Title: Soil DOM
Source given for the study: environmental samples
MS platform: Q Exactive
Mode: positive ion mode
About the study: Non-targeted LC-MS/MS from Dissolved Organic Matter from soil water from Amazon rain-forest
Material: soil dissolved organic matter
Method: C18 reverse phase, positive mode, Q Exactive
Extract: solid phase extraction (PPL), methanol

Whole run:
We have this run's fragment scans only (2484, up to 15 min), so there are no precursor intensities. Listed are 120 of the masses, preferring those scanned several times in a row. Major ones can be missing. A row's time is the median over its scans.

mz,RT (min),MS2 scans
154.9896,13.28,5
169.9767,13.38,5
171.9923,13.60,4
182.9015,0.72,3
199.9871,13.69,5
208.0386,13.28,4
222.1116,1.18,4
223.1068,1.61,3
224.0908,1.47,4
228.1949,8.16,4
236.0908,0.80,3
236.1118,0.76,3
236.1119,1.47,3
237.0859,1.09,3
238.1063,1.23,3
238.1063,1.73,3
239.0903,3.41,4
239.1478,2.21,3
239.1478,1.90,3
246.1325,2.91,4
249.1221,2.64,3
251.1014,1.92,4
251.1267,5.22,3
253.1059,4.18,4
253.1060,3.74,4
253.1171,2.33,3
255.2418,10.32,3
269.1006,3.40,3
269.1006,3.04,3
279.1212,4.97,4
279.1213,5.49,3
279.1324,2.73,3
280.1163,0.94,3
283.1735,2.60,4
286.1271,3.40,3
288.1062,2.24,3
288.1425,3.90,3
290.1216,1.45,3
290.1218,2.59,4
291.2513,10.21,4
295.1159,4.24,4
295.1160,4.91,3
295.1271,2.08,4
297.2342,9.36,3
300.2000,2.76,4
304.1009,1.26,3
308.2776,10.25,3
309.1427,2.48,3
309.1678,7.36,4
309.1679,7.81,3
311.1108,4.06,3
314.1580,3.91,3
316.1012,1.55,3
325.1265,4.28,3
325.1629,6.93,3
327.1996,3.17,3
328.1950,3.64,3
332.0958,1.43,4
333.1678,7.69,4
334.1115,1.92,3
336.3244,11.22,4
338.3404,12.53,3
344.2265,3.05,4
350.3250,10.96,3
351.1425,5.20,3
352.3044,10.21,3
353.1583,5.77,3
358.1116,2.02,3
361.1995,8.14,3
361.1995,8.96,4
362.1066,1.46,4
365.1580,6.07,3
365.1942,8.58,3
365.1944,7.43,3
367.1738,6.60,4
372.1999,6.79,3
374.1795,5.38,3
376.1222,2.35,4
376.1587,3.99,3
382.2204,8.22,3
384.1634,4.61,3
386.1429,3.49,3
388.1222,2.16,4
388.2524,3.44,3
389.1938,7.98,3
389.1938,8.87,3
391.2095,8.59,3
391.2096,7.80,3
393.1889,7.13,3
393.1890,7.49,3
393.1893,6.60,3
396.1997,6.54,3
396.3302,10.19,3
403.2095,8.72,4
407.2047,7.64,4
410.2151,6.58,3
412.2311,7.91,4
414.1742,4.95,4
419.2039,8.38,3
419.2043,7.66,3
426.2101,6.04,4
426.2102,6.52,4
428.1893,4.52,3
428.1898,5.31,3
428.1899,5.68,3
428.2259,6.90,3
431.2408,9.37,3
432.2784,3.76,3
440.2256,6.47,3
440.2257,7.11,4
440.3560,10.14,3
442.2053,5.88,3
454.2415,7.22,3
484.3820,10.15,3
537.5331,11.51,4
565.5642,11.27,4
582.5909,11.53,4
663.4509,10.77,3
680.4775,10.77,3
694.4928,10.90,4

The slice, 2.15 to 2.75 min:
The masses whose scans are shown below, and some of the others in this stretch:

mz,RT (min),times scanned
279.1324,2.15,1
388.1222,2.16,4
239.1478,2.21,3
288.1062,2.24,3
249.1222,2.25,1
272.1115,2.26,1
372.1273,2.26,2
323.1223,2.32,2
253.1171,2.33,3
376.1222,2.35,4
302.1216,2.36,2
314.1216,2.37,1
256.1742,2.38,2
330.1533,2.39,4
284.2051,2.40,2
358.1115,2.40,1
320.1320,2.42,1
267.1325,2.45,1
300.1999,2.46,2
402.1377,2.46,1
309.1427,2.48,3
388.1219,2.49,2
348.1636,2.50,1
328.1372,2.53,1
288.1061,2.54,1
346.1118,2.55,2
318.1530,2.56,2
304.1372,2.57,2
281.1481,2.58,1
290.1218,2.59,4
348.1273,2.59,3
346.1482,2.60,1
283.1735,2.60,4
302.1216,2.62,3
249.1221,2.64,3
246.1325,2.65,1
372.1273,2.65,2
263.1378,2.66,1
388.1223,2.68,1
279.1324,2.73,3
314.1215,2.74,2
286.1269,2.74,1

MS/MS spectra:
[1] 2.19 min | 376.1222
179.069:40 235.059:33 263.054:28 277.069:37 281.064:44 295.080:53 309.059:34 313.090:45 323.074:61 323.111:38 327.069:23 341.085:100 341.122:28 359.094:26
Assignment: Ion formula C15H22NO10+; adduct and structure open. This ion alone may not settle the call. Estimated probability 0.94.
Peak assignments:
m/z 179.069 C10H11O3+
m/z 235.059 C12H11O5+
m/z 263.054 C13H11O6+
m/z 277.069 C14H13O6+
m/z 281.064 C13H13O7+
m/z 295.080 C14H15O7+
m/z 309.059 C14H13O8+
m/z 313.090 C14H17O8+ (CH5NO2 lost)
m/z 323.074 C15H15O8+ (2 H2O + NH3 lost)
m/z 327.069 C14H15O9+
m/z 341.085 C15H17O9+ (H2O + NH3 lost)

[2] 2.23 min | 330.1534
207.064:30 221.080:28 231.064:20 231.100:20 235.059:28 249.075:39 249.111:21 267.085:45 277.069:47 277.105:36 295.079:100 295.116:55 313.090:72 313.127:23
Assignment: Ion C15H24NO7+, likely [M+NH4]+ of C15H20O7; structure open. Estimated probability 0.94.
Peak assignments:
m/z 221.080 C12H13O4+
m/z 231.064 C13H11O4+
m/z 231.100 C14H15O3+
m/z 235.059 C12H11O5+
m/z 249.075 C13H13O5+
m/z 249.111 C14H17O4+
m/z 267.085 C13H15O6+
m/z 277.105 C15H17O5+ (2 H2O + NH3 lost)
m/z 295.116 C15H19O6+ (H2O + NH3 lost)
m/z 313.127 C15H21O7+ (NH3 lost)

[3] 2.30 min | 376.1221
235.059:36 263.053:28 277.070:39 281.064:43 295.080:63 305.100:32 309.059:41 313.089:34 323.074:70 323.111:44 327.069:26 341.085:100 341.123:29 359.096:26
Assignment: Neutral losses: NH3 to 359.096, H2O + NH3 to 341.085. Ranked ion formulas (unconfirmed): C15H22NO10+ 0.90. The first would be C15H18O10 as [M+NH4]+. Under C15H22NO10+: peaks explained: 359.096 C15H19O10+, 341.085 C15H17O9+, 327.069 C14H15O9+, 323.074 C15H15O8+, 309.059 C14H13O8+, 295.080 C14H15O7+, 281.064 C13H13O7+, 277.070 C14H13O6+, 263.053 C13H11O6+, 235.059 C12H11O5+. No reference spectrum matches.

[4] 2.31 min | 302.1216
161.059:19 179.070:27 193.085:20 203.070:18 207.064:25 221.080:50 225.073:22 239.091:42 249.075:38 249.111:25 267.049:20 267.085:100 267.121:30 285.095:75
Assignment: Tentative composition C13H20NO7+. Estimated probability 0.67.
Peak assignments:
m/z 161.059 C10H9O2+
m/z 179.070 C10H11O3+
m/z 193.085 C11H13O3+
m/z 203.070 C12H11O3+
m/z 207.064 C11H11O4+
m/z 221.080 C12H13O4+
m/z 239.091 C12H15O5+ (CH5NO2 lost)
m/z 249.075 C13H13O5+ (2 H2O + NH3 lost)
m/z 267.085 C13H15O6+ (H2O + NH3 lost)
m/z 285.095 C13H17O7+ (NH3 lost)

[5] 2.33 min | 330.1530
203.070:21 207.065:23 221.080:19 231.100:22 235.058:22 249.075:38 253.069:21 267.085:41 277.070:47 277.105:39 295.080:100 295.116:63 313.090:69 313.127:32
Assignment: Ion C15H24NO7+, likely [M+NH4]+ of C15H20O7; structure open. Estimated probability 0.96.
Peak assignments:
m/z 203.070 C12H11O3+
m/z 221.080 C12H13O4+
m/z 231.100 C14H15O3+
m/z 235.058 C12H11O5+
m/z 249.075 C13H13O5+
m/z 253.069 C12H13O6+
m/z 267.085 C13H15O6+
m/z 277.105 C15H17O5+ (2 H2O + NH3 lost)
m/z 295.116 C15H19O6+ (H2O + NH3 lost)
m/z 313.127 C15H21O7+ (NH3 lost)

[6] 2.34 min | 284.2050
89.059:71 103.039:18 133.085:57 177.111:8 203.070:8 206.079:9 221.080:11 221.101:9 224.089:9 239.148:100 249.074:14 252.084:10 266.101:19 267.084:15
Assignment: Ion C12H30NO6+, likely [M+NH4]+ of C12H26O6; structure open. Estimated probability 0.88. Likely class: Organooxygen compounds.
Peak assignments:
m/z 89.059 C4H9O2+
m/z 103.039 C4H7O3+
m/z 133.085 C6H13O3+
m/z 239.148 C10H23O6+ (C2H7N lost)
Ranked candidates for C12H26O6 [M+NH4]+:
3,6,9,12,15-Pentaoxaheptadecan-1-ol, CCOCCOCCOCCOCCOCCO: 0.41
other: 0.59

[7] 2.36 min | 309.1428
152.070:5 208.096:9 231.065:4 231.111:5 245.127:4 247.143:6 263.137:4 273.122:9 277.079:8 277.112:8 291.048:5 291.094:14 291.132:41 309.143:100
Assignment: Ion C15H21N2O5+, likely [M+H]+ of C15H20N2O5; structure open. Estimated probability 0.71.
Peak assignments:
m/z 152.070 C8H10NO2+
m/z 208.096 C11H14NO3+
m/z 231.065 C13H11O4+
m/z 231.111 C13H15N2O2+ (C2H6O3 lost)
m/z 245.127 C14H17N2O2+ (CH2O2 + H2O lost)
m/z 247.143 C14H19N2O2+ (CH2O3 lost)
m/z 273.122 C15H17N2O3+ (2 H2O lost)
m/z 291.132 C15H19N2O4+ (H2O lost)
m/z 309.143 precursor

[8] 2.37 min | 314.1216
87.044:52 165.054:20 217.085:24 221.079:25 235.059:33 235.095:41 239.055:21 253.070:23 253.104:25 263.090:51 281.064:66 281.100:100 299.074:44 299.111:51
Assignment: Tentative composition C14H20NO7+. A better scan would help confirm this. Estimated probability 0.87.
Peak assignments:
m/z 87.044 C4H7O2+
m/z 165.054 C9H9O3+
m/z 217.085 C13H13O3+
m/z 235.059 C12H11O5+
m/z 235.095 C13H15O4+ (CH5NO3 lost)
m/z 239.055 C11H11O6+ (C3H9NO lost)
m/z 253.070 C12H13O6+ (C2H7NO lost)

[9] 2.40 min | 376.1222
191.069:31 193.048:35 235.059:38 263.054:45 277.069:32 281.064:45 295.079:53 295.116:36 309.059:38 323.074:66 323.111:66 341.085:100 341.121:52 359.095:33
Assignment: Neutral losses: NH3 to 359.095, H2O + NH3 to 341.085. No confident formula. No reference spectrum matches.

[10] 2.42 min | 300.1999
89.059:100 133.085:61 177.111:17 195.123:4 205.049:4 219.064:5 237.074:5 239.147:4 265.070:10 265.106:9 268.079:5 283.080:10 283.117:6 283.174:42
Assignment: Tentative composition C12H30NO7+. This ion alone may not settle the call. Estimated probability 0.68.
Peak assignments:
m/z 89.059 C4H9O2+
m/z 133.085 C6H13O3+
m/z 195.123 C8H19O5+
m/z 283.174 C12H27O7+ (NH3 lost)

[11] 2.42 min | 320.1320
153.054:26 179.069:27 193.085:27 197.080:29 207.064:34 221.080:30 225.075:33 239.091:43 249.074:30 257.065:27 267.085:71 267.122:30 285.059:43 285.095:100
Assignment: Tentative composition C13H22NO8+. A better scan would help confirm this. Estimated probability 0.68.
Peak assignments:
m/z 153.054 C8H9O3+
m/z 179.069 C10H11O3+
m/z 193.085 C11H13O3+
m/z 197.080 C10H13O4+
m/z 207.064 C11H11O4+
m/z 221.080 C12H13O4+
m/z 225.075 C11H13O5+
m/z 239.091 C12H15O5+
m/z 249.074 C13H13O5+
m/z 257.065 C11H13O7+
m/z 267.085 C13H15O6+ (2 H2O + NH3 lost)
m/z 285.095 C13H17O7+ (H2O + NH3 lost)

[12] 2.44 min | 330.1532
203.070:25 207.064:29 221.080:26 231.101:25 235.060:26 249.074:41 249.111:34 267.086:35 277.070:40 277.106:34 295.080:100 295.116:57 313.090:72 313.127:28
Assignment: Ion C15H24NO7+, likely [M+NH4]+ of C15H20O7; structure open. Estimated probability 0.96.
Peak assignments:
m/z 203.070 C12H11O3+
m/z 221.080 C12H13O4+
m/z 231.101 C14H15O3+
m/z 235.060 C12H11O5+
m/z 249.074 C13H13O5+
m/z 249.111 C14H17O4+
m/z 267.086 C13H15O6+
m/z 277.106 C15H17O5+ (2 H2O + NH3 lost)
m/z 295.116 C15H19O6+ (H2O + NH3 lost)
m/z 313.127 C15H21O7+ (NH3 lost)

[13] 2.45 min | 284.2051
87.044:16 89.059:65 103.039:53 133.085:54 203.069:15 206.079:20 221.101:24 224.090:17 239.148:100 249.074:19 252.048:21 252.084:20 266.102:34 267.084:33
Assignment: Ion formula C12H30NO6+; adduct and structure open. A better scan would help confirm this.

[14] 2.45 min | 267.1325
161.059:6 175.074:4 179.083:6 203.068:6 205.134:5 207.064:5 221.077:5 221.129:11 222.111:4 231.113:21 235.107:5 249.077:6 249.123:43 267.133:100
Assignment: Ion C13H19N2O4+, likely [M+H]+ of C13H18N2O4; structure open. Estimated probability 0.78.
Peak assignments:
m/z 161.059 C10H9O2+
m/z 175.074 C11H11O2+ (C2H8N2O2 lost)
m/z 205.134 C12H17N2O+ (CH2O3 lost)
m/z 207.064 C11H11O4+ (C2H8N2 lost)
m/z 222.111 C12H16NO3+ (CH3NO lost)
m/z 231.113 C13H15N2O2+ (2 H2O lost)
m/z 235.107 C12H15N2O3+ (CH4O lost)
m/z 249.123 C13H17N2O3+ (H2O lost)
m/z 267.133 precursor
Ranked candidates for C13H18N2O4 [M+H]+:
COc1cc(OC)nc(C2CCCCC2C(=O)O)n1: 0.13
other: 0.87

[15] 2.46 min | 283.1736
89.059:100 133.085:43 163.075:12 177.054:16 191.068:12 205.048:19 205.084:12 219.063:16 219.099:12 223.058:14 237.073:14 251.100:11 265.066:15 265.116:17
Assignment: Tentatively Hexaethylene glycol, OCCOCCOCCOCCOCCOCCO (C12H26O7, [M+H]+).

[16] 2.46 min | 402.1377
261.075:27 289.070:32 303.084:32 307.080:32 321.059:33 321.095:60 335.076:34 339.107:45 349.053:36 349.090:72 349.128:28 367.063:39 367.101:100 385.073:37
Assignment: Ion C17H24NO10+, likely [M+NH4]+ of C17H20O10; structure open. A better scan would help confirm this. Estimated probability 0.90.
Peak assignments:
m/z 261.075 C14H13O5+
m/z 289.070 C15H13O6+
m/z 303.084 C16H15O6+
m/z 307.080 C15H15O7+
m/z 321.059 C15H13O8+
m/z 321.095 C16H17O7+
m/z 335.076 C16H15O8+
m/z 339.107 C16H19O8+ (CH5NO2 lost)
m/z 349.090 C17H17O8+ (2 H2O + NH3 lost)
m/z 367.101 C17H19O9+ (H2O + NH3 lost)

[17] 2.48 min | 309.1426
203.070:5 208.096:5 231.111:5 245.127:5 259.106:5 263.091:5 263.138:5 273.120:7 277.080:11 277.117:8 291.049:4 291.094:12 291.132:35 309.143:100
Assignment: Tentative composition C15H21N2O5+. A better scan would help confirm this. Estimated probability 0.77.
Peak assignments:
m/z 203.070 C12H11O3+
m/z 208.096 C11H14NO3+
m/z 231.111 C13H15N2O2+ (C2H6O3 lost)
m/z 245.127 C14H17N2O2+ (CH2O2 + H2O lost)
m/z 259.106 C14H15N2O3+
m/z 263.091 C14H15O5+ (CH6N2 lost)
m/z 263.138 C14H19N2O3+ (CH2O2 lost)
m/z 277.117 C14H17N2O4+ (CH4O lost)
m/z 291.132 C15H19N2O4+ (H2O lost)
m/z 309.143 precursor

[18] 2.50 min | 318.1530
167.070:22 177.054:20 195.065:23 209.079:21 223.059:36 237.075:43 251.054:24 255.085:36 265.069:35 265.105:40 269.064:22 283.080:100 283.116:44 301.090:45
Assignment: Ion C14H24NO7+, likely [M+NH4]+ of C14H20O7; structure open. A better scan would help confirm this. Estimated probability 0.89.
Peak assignments:
m/z 167.070 C9H11O3+
m/z 209.079 C11H13O4+
m/z 223.059 C11H11O5+
m/z 237.075 C12H13O5+
m/z 255.085 C12H15O6+
m/z 265.105 C14H17O5+ (2 H2O + NH3 lost)
m/z 283.116 C14H19O6+ (H2O + NH3 lost)

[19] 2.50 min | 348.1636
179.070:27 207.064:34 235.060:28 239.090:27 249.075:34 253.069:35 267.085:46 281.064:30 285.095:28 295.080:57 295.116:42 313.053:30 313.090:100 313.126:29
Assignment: Tentative composition C15H26NO8+. Estimated probability 0.57.
Peak assignments:
m/z 179.070 C10H11O3+
m/z 235.060 C12H11O5+
m/z 239.090 C12H15O5+
m/z 249.075 C13H13O5+
m/z 253.069 C12H13O6+
m/z 267.085 C13H15O6+
m/z 285.095 C13H17O7+
m/z 295.116 C15H19O6+ (2 H2O + NH3 lost)
m/z 313.126 C15H21O7+ (H2O + NH3 lost)

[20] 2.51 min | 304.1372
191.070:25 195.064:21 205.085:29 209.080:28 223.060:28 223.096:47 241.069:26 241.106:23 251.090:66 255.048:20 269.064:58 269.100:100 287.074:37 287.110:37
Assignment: Ion C13H22NO7+, likely [M+NH4]+ of C13H18O7; structure open. Estimated probability 0.84.
Peak assignments:
m/z 191.070 C11H11O3+
m/z 195.064 C10H11O4+
m/z 205.085 C12H13O3+
m/z 209.080 C11H13O4+
m/z 223.096 C12H15O4+
m/z 241.069 C11H13O6+
m/z 241.106 C12H17O5+ (CH5NO2 lost)
m/z 251.090 C13H15O5+ (2 H2O + NH3 lost)
m/z 269.100 C13H17O6+ (H2O + NH3 lost)

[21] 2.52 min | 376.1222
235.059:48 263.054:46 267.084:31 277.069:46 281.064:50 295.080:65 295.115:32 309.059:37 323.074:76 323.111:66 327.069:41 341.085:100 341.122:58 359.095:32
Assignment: Neutral losses: NH3 to 359.095, H2O + NH3 to 341.085. No confident formula. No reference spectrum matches.

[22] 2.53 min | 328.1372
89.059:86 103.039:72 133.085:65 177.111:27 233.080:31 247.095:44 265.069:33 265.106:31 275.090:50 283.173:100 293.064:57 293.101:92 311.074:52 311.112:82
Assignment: Ion formula C15H22NO7+; adduct and structure open. Estimated probability 0.99.
Peak assignments:
m/z 89.059 C4H9O2+
m/z 103.039 C4H7O3+
m/z 133.085 C6H13O3+
m/z 177.111 C8H17O4+
m/z 233.080 C13H13O4+
m/z 247.095 C14H15O4+
m/z 265.069 C13H13O6+
m/z 265.106 C14H17O5+ (CH5NO2 lost)
m/z 275.090 C15H15O5+ (2 H2O + NH3 lost)
m/z 293.101 C15H17O6+ (H2O + NH3 lost)
m/z 311.112 C15H19O7+ (NH3 lost)

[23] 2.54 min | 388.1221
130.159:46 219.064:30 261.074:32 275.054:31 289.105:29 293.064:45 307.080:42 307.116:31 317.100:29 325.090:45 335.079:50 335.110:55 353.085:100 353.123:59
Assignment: Ion C16H22NO10+, likely [M+NH4]+ of C16H18O10; structure open. A better scan would help confirm this. Estimated probability 0.87.
Peak assignments:
m/z 219.064 C12H11O4+
m/z 261.074 C14H13O5+
m/z 275.054 C14H11O6+
m/z 293.064 C14H13O7+
m/z 307.080 C15H15O7+
m/z 325.090 C15H17O8+ (CH5NO2 lost)
m/z 353.085 C16H17O9+ (H2O + NH3 lost)

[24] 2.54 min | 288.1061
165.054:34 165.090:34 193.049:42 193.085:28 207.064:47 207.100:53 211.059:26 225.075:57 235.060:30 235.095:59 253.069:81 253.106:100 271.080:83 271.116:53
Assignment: Ion formula C12H18NO7+; adduct and structure open. Estimated probability 0.91.
Peak assignments:
m/z 165.054 C9H9O3+
m/z 165.090 C10H13O2+
m/z 193.049 C10H9O4+
m/z 193.085 C11H13O3+ (CH5NO4 lost)
m/z 207.064 C11H11O4+
m/z 211.059 C10H11O5+ (C2H7NO2 lost)
m/z 225.075 C11H13O5+ (CH5NO2 lost)
m/z 235.060 C12H11O5+ (2 H2O + NH3 lost)
m/z 253.069 C12H13O6+ (H2O + NH3 lost)
m/z 271.080 C12H15O7+ (NH3 lost)

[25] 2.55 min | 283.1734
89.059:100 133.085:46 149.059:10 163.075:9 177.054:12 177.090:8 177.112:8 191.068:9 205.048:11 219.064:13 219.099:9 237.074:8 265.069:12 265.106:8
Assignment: Tentatively Hexaethylene glycol, OCCOCCOCCOCCOCCOCCO (C12H26O7, [M+H]+). Estimated probability 0.62.
Peak assignments:
m/z 89.059 C4H9O2+
m/z 133.085 C6H13O3+
m/z 149.059 C9H9O2+
m/z 177.112 C8H17O4+
Ranked candidates for C12H26O7 [M+H]+:
Hexaethylene glycol, OCCOCCOCCOCCOCCOCCO: 0.62
other: 0.38

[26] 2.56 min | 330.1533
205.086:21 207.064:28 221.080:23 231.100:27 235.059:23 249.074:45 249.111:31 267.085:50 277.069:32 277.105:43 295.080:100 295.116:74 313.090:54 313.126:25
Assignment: Ion C15H24NO7+, likely [M+NH4]+ of C15H20O7; structure open. Estimated probability 0.97.
Peak assignments:
m/z 205.086 C12H13O3+
m/z 221.080 C12H13O4+
m/z 231.100 C14H15O3+
m/z 235.059 C12H11O5+
m/z 249.074 C13H13O5+
m/z 249.111 C14H17O4+
m/z 267.085 C13H15O6+
m/z 277.105 C15H17O5+ (2 H2O + NH3 lost)
m/z 295.116 C15H19O6+ (H2O + NH3 lost)
m/z 313.126 C15H21O7+ (NH3 lost)

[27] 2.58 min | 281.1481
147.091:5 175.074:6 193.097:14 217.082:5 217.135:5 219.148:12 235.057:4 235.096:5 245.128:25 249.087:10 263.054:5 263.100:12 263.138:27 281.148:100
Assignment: Ion formula C14H21N2O4+; adduct and structure open. This ion alone may not settle the call. Estimated probability 0.96.
Peak assignments:
m/z 147.091 C9H11N2+
m/z 175.074 C11H11O2+
m/z 219.148 C13H19N2O+ (CH2O3 lost)
m/z 235.096 C13H15O4+ (CH6N2 lost)
m/z 245.128 C14H17N2O2+ (2 H2O lost)
m/z 263.138 C14H19N2O3+ (H2O lost)
m/z 281.148 precursor

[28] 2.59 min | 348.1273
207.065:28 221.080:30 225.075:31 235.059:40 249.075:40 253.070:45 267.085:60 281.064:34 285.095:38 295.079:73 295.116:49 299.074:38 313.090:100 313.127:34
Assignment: Ion C14H22NO9+, likely [M+NH4]+ of C14H18O9; structure open. Estimated probability 0.98.
Peak assignments:
m/z 207.065 C11H11O4+
m/z 221.080 C12H13O4+
m/z 225.075 C11H13O5+
m/z 235.059 C12H11O5+
m/z 249.075 C13H13O5+
m/z 253.070 C12H13O6+
m/z 267.085 C13H15O6+
m/z 281.064 C13H13O7+
m/z 285.095 C13H17O7+ (CH5NO2 lost)
m/z 295.079 C14H15O7+ (2 H2O + NH3 lost)
m/z 299.074 C13H15O8+
m/z 313.090 C14H17O8+ (H2O + NH3 lost)

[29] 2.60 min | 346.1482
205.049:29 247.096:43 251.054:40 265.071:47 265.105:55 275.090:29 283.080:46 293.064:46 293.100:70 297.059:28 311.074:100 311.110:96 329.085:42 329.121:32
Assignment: Likely metal adduct ion. Estimated probability 0.69.

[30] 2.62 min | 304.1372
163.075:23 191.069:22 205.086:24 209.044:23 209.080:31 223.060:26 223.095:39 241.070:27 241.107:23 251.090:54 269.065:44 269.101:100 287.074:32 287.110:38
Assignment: Ion C13H22NO7+, likely [M+NH4]+ of C13H18O7; structure open. Estimated probability 0.84.
Peak assignments:
m/z 163.075 C10H11O2+
m/z 191.069 C11H11O3+
m/z 205.086 C12H13O3+
m/z 209.044 C10H9O5+
m/z 209.080 C11H13O4+
m/z 223.060 C11H11O5+
m/z 223.095 C12H15O4+
m/z 241.070 C11H13O6+
m/z 241.107 C12H17O5+ (CH5NO2 lost)
m/z 251.090 C13H15O5+ (2 H2O + NH3 lost)
m/z 269.101 C13H17O6+ (H2O + NH3 lost)
m/z 287.110 C13H19O7+ (NH3 lost)

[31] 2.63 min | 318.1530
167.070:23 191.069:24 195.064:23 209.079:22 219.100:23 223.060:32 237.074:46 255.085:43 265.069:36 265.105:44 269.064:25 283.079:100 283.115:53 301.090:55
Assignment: Ion C14H24NO7+, likely [M+NH4]+ of C14H20O7; structure open. A better scan would help confirm this. Estimated probability 0.82.
Peak assignments:
m/z 167.070 C9H11O3+
m/z 191.069 C11H11O3+
m/z 209.079 C11H13O4+
m/z 219.100 C13H15O3+
m/z 223.060 C11H11O5+
m/z 237.074 C12H13O5+
m/z 255.085 C12H15O6+
m/z 265.105 C14H17O5+ (2 H2O + NH3 lost)

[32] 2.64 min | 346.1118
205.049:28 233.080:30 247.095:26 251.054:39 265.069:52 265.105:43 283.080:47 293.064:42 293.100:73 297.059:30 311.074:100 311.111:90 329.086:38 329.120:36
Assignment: Ion C14H20NO9+, likely [M+NH4]+ of C14H16O9; structure open. Estimated probability 0.96.
Peak assignments:
m/z 205.049 C11H9O4+
m/z 233.080 C13H13O4+
m/z 251.054 C12H11O6+
m/z 265.069 C13H13O6+
m/z 283.080 C13H15O7+ (CH5NO2 lost)
m/z 293.064 C14H13O7+ (2 H2O + NH3 lost)
m/z 297.059 C13H13O8+
m/z 311.074 C14H15O8+ (H2O + NH3 lost)
m/z 329.086 C14H17O9+ (NH3 lost)

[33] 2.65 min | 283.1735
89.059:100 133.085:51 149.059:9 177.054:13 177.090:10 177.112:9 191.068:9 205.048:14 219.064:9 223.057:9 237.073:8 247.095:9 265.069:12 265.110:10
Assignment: Tentatively Hexaethylene glycol, OCCOCCOCCOCCOCCOCCO (C12H26O7, [M+H]+). Estimated probability 0.62.
Peak assignments:
m/z 89.059 C4H9O2+
m/z 133.085 C6H13O3+
m/z 149.059 C9H9O2+
m/z 177.112 C8H17O4+
Ranked candidates for C12H26O7 [M+H]+:
Hexaethylene glycol, OCCOCCOCCOCCOCCOCCO: 0.62
other: 0.38

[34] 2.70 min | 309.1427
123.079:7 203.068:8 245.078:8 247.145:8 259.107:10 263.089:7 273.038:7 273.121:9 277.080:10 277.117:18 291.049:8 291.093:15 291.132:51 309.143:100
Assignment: Ion C15H21N2O5+, likely [M+H]+ of C15H20N2O5; structure open. Estimated probability 0.83.
Peak assignments:
m/z 259.107 C14H15N2O3+
m/z 277.117 C14H17N2O4+ (CH4O lost)
m/z 291.132 C15H19N2O4+ (H2O lost)
m/z 309.143 precursor

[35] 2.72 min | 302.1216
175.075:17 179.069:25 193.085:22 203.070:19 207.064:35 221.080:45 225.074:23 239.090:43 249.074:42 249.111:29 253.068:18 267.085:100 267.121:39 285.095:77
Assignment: Tentative composition C13H20NO7+. Estimated probability 0.67.
Peak assignments:
m/z 175.075 C11H11O2+
m/z 179.069 C10H11O3+
m/z 193.085 C11H13O3+
m/z 203.070 C12H11O3+
m/z 207.064 C11H11O4+
m/z 221.080 C12H13O4+
m/z 239.090 C12H15O5+ (CH5NO2 lost)
m/z 249.074 C13H13O5+ (2 H2O + NH3 lost)
m/z 267.085 C13H15O6+ (H2O + NH3 lost)
m/z 285.095 C13H17O7+ (NH3 lost)

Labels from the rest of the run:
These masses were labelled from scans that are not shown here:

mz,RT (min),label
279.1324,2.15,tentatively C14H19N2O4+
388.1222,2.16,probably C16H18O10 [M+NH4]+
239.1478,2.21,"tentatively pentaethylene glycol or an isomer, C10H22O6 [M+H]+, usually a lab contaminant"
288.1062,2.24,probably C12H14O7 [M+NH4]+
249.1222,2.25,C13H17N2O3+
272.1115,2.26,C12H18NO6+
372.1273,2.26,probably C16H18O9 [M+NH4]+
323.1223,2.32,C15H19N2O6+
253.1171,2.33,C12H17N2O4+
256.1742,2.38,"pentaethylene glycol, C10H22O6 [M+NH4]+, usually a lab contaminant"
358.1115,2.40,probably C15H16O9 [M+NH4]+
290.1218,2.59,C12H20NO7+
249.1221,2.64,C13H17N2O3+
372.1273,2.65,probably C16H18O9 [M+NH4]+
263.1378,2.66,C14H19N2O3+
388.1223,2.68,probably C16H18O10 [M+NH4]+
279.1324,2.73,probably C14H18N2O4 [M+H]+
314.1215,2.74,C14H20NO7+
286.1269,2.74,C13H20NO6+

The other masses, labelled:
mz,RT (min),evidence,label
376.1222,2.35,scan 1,probably C15H22NO10+
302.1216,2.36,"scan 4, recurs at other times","tentatively C13H20NO7+ (perhaps background, or a peak's tail)"
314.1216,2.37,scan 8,tentatively C14H20NO7+
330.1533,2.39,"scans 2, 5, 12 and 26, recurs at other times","probably C15H20O7 [M+NH4]+ (perhaps background, or a peak's tail)"
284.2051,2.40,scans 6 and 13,probably C12H26O6 [M+NH4]+
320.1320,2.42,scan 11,tentatively C13H22NO8+
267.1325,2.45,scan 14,probably C13H18N2O4 [M+H]+
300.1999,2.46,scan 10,"tentatively C12H30NO7+, in a PEG-type series, so probably a contaminant"
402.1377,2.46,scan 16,probably C17H20O10 [M+NH4]+
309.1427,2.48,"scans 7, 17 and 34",probably C15H20N2O5 [M+H]+
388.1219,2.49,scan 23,probably C16H18O10 [M+NH4]+
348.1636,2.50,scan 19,tentatively C15H26NO8+
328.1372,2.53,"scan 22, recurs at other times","C15H22NO7+ (perhaps background, or a peak's tail)"
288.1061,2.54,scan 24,C12H18NO7+
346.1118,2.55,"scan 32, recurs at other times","probably C14H16O9 [M+NH4]+ (perhaps background, or a peak's tail)"
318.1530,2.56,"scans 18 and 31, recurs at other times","probably C14H20O7 [M+NH4]+ (perhaps background, or a peak's tail)"
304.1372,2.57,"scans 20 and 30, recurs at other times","probably C13H18O7 [M+NH4]+ (perhaps background, or a peak's tail)"
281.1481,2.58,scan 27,probably C14H21N2O4+
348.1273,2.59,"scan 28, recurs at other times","probably C14H18O9 [M+NH4]+ (perhaps background, or a peak's tail)"
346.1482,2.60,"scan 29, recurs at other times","probably a metal adduct ion (perhaps background, or a peak's tail)"
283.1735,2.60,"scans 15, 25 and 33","tentatively Hexaethylene glycol, C12H26O7 [M+H]+, usually a lab contaminant"
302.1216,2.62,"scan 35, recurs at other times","tentatively C13H20NO7+ (perhaps background, or a peak's tail)"
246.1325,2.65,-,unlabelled